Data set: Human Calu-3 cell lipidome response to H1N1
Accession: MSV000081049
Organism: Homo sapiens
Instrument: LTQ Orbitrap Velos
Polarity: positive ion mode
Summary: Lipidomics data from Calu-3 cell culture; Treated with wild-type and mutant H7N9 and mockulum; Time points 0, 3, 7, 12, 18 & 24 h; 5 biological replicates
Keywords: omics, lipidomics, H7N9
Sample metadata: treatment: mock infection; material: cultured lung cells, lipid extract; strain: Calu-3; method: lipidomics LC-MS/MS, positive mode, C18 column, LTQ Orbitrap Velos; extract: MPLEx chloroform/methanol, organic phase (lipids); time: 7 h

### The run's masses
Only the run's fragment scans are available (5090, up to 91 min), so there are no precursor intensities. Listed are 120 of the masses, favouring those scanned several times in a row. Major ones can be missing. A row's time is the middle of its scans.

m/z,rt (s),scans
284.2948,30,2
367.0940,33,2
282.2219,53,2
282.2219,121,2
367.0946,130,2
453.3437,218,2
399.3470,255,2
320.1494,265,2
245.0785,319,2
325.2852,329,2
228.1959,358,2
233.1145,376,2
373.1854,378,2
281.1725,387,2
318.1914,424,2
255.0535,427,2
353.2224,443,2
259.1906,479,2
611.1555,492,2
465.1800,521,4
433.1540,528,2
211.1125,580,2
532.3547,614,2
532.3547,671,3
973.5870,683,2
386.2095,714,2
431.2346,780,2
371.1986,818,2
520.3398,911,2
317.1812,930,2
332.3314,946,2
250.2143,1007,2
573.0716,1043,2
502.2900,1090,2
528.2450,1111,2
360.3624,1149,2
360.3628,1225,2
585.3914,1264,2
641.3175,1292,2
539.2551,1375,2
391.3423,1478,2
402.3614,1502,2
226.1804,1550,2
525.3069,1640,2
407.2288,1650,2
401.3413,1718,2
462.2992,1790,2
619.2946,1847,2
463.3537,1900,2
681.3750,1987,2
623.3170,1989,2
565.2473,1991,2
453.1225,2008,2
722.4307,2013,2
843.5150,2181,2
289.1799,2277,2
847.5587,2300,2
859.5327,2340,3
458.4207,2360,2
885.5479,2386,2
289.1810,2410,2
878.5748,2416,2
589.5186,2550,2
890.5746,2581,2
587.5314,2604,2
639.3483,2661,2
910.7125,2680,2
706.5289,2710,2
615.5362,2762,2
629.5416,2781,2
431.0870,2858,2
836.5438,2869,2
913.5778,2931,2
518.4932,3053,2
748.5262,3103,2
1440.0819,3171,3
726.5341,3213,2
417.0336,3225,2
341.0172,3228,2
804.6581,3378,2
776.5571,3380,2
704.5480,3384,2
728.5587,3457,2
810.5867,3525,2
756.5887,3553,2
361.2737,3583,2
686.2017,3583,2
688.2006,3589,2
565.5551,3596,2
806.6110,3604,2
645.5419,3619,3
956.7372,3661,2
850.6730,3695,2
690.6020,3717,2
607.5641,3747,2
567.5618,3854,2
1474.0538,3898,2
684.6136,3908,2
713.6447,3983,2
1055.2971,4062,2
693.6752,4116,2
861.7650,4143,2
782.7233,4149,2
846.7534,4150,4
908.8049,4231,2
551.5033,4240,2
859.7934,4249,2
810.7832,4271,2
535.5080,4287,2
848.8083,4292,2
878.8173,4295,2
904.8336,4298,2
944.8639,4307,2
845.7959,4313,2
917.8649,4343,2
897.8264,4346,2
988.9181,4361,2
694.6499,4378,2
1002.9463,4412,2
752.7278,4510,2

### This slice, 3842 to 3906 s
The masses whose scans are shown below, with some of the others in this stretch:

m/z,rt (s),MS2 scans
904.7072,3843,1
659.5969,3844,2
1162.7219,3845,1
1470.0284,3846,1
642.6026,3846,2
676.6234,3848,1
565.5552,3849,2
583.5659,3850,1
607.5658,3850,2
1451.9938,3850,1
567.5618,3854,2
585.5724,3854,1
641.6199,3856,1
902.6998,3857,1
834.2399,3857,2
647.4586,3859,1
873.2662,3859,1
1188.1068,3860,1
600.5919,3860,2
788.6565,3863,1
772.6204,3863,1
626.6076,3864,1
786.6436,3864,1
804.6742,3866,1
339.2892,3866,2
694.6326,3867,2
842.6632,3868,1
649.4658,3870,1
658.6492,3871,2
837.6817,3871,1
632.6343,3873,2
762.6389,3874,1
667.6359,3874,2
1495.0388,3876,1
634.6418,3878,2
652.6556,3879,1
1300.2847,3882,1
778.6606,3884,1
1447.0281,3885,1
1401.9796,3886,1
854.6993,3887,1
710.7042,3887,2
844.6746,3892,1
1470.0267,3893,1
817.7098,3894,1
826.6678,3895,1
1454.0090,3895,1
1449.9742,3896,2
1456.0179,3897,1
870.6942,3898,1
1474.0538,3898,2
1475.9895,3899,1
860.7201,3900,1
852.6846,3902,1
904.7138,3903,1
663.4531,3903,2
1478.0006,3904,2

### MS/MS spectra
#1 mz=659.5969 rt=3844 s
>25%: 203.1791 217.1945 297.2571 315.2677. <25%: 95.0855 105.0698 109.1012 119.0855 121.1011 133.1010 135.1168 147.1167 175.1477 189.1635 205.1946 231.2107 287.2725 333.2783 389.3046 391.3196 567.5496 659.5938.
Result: Composition C43H79O4+; not identified further. Class: Glycerolipids.
Peak formulas, by exact mass: 95.0855 C7H11+; 105.0698 C8H9+; 109.1012 C8H13+; 119.0855 C9H11+; 121.1011 C9H13+; 133.1010 C10H13+; 135.1168 C10H15+; 147.1167 C11H15+; 175.1477 C13H19+; 189.1635 C14H21+; 203.1791 C15H23+; 205.1946 C15H25+; 217.1945 C16H25+; 231.2107 C17H27+; 287.2725 C21H35+; 297.2571 C22H33+; 315.2677 C22H35O+; 333.2783 C22H37O2+; 389.3046 C25H41O3+; 391.3196 C25H43O3+; 567.5496 C40H71O+ loss of C3H8O3; 659.5938 C43H79O4+ (precursor)

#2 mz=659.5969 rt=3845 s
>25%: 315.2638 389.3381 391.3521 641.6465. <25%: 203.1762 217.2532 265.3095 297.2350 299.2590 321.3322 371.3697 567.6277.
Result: Composition C43H79O4+; not identified further. This scan alone may not settle the call. Much of the strong signal is not assigned to this ion.

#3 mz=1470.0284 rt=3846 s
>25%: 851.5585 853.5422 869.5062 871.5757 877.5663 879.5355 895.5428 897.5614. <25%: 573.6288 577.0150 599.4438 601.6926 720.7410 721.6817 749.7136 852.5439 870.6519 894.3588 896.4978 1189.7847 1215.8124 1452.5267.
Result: Tentative composition C81H148NO17P2+. What was isolated is the M+1 isotope of that ion.

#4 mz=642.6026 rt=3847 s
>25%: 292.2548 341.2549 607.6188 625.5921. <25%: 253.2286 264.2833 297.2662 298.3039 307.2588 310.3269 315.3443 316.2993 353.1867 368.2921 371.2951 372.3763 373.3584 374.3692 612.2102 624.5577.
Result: Tentative composition C39H80NO5+. Much of the strong signal is not assigned to this ion.

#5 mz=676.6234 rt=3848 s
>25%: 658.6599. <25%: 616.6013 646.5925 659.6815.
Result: Tentative composition C43H82NO4+. Another ion of the same compound would help confirm this.

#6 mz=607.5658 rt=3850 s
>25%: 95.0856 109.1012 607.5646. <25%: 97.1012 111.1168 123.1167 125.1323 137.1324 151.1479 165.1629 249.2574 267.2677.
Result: Composition C39H75O4+; not identified further. Class: Glycerolipids.
Peak formulas, by exact mass: 95.0856 C7H11+; 97.1012 C7H13+; 109.1012 C8H13+; 111.1168 C8H15+; 123.1167 C9H15+; 125.1323 C9H17+; 137.1324 C10H17+; 151.1479 C11H19+; 165.1629 C12H21+; 249.2574 C18H33+; 267.2677 C18H35O+; 607.5646 C39H75O4+ (precursor)

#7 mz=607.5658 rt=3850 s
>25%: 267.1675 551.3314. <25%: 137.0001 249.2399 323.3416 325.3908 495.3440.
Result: Composition C39H75O4+; not identified further. This scan alone may not settle the call.

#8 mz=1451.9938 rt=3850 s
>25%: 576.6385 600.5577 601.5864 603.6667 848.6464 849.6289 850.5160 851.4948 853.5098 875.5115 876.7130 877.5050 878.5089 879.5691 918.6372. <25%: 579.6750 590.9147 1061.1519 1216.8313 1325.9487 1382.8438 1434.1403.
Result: Tentative composition C81H145O17P2+. Another ion of the same compound would help confirm this. Much of the strong signal is not assigned to this ion.

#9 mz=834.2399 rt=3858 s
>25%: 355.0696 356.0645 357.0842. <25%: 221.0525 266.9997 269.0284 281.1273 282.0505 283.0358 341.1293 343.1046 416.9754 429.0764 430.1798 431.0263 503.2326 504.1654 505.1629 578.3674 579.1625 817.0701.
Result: Reads as siloxane background ion. This scan alone may not settle the call.

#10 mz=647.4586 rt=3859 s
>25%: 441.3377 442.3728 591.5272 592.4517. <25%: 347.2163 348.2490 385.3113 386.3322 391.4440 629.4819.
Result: Composition C42H64O3P+; not identified further. This scan alone may not settle the call.

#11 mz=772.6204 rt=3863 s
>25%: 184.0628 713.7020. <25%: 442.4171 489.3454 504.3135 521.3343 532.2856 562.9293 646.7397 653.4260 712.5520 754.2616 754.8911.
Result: Tentative composition C44H87NO7P+. This scan alone may not settle the call. Much of the strong signal is not assigned to this ion.

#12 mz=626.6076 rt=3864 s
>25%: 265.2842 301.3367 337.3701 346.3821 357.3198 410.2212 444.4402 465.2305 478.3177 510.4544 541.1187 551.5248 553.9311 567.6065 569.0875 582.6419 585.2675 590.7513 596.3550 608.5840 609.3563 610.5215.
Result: Tentative composition C39H80NO4+.

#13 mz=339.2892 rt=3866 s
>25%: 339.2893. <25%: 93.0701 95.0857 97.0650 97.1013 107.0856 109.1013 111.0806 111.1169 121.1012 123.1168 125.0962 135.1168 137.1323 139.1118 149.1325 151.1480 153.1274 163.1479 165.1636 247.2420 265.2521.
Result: MG 18:1, C21H40O4, [M+H-H2O]+ (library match). (monoacylglycerol).
Peak formulas, by exact mass: 93.0701 C7H9+; 95.0857 C7H11+; 97.0650 C6H9O+; 97.1013 C7H13+; 107.0856 C8H11+; 109.1013 C8H13+; 111.0806 C7H11O+; 111.1169 C8H15+; 121.1012 C9H13+; 123.1168 C9H15+; 125.0962 C8H13O+; 135.1168 C10H15+; 137.1323 C10H17+; 139.1118 C9H15O+; 149.1325 C11H17+; 151.1480 C11H19+; 153.1274 C10H17O+; 163.1479 C12H19+; 165.1636 C12H21+; 247.2420 C18H31+ loss of C3H8O3; 265.2521 C18H33O+ loss of C3H6O2; 339.2893 C21H39O3+ (precursor)

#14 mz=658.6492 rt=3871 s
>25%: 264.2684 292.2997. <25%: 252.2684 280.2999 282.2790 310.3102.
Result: Level 3: Cer 44:2;O2 | C44H85NO3 | [M+H-H2O]+. Sum composition; the individual chains are not resolved.
Peak formulas, by exact mass: 252.2684 C17H34N+; 264.2684 C18H34N+; 280.2999 C19H38N+; 282.2790 C18H36NO+; 292.2997 C20H38N+; 310.3102 C20H40NO+

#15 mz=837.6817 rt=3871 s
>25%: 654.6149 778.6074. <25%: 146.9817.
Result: Probably SM 42:1;O2, C47H95N2O6P, as [M+Na]+.
Peak formulas, by exact mass: 146.9817 C2H5NaO4P+; 778.6074 C44H86NNaO6P+ loss of C3H9N

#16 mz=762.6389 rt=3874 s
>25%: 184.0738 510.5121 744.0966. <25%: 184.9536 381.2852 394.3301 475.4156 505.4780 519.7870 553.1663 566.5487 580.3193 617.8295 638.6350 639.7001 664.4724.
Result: Lipid: PC O-35:0 (C43H88NO7P, [M+H]+). Only the total of carbons and double bonds is known.
Peak formulas, by exact mass: 184.0738 C5H15NO4P+; 394.3301 C24H44NO3+; 566.5487 C36H72NO3+

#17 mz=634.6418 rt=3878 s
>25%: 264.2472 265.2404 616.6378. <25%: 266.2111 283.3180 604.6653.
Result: Tentative composition C42H82NO2+. What was isolated is the M+2 isotope of that ion.

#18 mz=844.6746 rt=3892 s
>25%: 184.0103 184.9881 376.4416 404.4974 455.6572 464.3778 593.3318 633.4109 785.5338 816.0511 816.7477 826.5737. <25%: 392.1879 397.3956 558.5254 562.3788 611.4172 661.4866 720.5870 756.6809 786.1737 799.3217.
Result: Tentative composition C48H95NO8P+. This scan alone may not settle the call.

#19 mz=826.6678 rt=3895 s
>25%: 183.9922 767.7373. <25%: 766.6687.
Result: Tentative composition C48H93NO7P+. Another ion of the same compound would help confirm this.
Peak formulas, by exact mass: 183.9922 C7H5O4P+•

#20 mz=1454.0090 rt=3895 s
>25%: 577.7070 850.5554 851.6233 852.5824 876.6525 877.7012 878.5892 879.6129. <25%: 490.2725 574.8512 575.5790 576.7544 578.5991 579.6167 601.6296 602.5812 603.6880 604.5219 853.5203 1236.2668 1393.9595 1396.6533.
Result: Tentative composition C81H147O17P2+. Another ion of the same compound would help confirm this. Much of the strong signal is not assigned to this ion.

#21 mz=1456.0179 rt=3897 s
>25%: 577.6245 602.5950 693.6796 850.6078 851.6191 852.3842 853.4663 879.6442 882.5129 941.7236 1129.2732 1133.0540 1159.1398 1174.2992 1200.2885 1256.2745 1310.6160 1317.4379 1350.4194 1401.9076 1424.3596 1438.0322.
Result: Tentative composition C81H149O17P2+. Another ion of the same compound would help confirm this. Much of the strong signal is not assigned to this ion.

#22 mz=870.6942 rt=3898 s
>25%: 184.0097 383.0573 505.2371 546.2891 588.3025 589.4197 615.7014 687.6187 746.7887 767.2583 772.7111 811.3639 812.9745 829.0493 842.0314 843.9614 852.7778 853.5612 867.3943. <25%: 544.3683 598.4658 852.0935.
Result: Tentative composition C50H97NO8P+.

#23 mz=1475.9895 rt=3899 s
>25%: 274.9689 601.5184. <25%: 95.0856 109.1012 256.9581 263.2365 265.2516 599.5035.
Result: Tentative composition C81H146NaO17P2+. Class: Glycerophospholipids.
Peak formulas, by exact mass: 95.0856 C7H11+; 109.1012 C8H13+; 256.9581 C3H8NaO8P2+; 263.2365 C18H31O+; 265.2516 C18H33O+; 274.9689 C3H10NaO9P2+

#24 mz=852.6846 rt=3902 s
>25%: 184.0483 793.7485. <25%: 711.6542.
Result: Tentative composition C50H95NO7P+.

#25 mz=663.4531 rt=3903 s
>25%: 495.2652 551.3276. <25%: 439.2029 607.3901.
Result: Putatively Tris(2,4-di-tert-butylphenyl)phosphate (C42H63O4P, [M+H]+): c1c(C(C)(C)C)ccc(OP(=O)(Oc2ccc(C(C)(C)C)cc2C(C)(C)C)Oc2ccc(C(C)(C)C)cc2C(C)(C)C)c1C(C)(C)C. Compound class: Organic phosphoric acids and derivatives.
Peak formulas, by exact mass: 439.2029 C26H32O4P+; 495.2652 C30H40O4P+; 551.3276 C34H48O4P+; 607.3901 C38H56O4P+ loss of C4H8

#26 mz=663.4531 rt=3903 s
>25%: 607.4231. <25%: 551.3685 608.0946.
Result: Composition C42H64O4P+; not identified further. This scan alone may not settle the call.

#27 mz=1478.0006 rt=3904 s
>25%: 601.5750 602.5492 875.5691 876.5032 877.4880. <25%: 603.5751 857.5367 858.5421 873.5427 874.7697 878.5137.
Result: Tentative composition C81H148NaO17P2+. This scan alone may not settle the call. Much of the strong signal is not assigned to this ion.

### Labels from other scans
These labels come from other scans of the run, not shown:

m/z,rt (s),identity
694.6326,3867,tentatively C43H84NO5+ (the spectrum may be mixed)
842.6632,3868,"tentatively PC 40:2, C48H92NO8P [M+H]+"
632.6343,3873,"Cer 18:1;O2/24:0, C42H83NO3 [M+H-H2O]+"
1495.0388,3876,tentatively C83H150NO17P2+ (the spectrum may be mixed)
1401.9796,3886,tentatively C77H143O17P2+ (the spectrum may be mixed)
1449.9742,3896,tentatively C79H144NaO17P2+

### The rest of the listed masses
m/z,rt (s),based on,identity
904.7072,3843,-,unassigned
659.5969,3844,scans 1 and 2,C43H79O4+
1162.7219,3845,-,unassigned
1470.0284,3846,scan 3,perhaps an isotope peak of C81H148NO17P2+
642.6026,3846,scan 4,tentatively C39H80NO5+ (the spectrum may be mixed)
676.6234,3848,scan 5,tentatively C43H82NO4+
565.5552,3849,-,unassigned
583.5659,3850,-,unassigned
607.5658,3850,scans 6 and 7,C39H75O4+
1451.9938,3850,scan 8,tentatively C81H145O17P2+ (the spectrum may be mixed)
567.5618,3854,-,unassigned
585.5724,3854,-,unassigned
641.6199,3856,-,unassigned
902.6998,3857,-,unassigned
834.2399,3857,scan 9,probably a siloxane background ion
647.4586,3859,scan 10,probably C42H64O3P+
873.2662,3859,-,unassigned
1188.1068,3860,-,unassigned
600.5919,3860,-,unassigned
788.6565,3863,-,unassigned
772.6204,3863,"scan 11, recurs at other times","tentatively C44H87NO7P+ (the spectrum may be mixed) (perhaps background, or a peak's tail)"
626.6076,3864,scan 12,tentatively C39H80NO4+
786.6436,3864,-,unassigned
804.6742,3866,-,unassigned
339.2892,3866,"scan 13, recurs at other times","putatively MG 18:1, C21H40O4 [M+H-H2O]+ (perhaps background, or a peak's tail)"
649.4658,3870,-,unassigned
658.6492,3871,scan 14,"Cer 44:2;O2, C44H85NO3 [M+H-H2O]+"
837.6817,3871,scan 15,"likely SM 42:1;O2, C47H95N2O6P [M+Na]+"
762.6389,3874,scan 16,"PC O-35:0, C43H88NO7P [M+H]+"
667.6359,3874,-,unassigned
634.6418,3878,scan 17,perhaps an isotope peak of C42H82NO2+
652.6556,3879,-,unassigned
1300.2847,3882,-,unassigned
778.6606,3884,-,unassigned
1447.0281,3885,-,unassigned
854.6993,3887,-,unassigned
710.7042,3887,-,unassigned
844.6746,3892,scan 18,tentatively C48H95NO8P+
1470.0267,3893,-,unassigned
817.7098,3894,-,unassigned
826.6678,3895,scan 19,tentatively C48H93NO7P+
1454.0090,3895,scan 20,tentatively C81H147O17P2+ (the spectrum may be mixed)
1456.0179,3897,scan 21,tentatively C81H149O17P2+ (the spectrum may be mixed)
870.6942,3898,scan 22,tentatively C50H97NO8P+
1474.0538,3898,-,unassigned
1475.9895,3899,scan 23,tentatively C81H146NaO17P2+
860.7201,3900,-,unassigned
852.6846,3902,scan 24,tentatively C50H95NO7P+
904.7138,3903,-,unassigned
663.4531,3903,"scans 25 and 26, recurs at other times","putatively Tris(2,4-di-tert-butylphenyl)phosphate, C42H63O4P [M+H]+, usually a lab contaminant (perhaps background, or a peak's tail)"
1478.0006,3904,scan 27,tentatively C81H148NaO17P2+ (the spectrum may be mixed)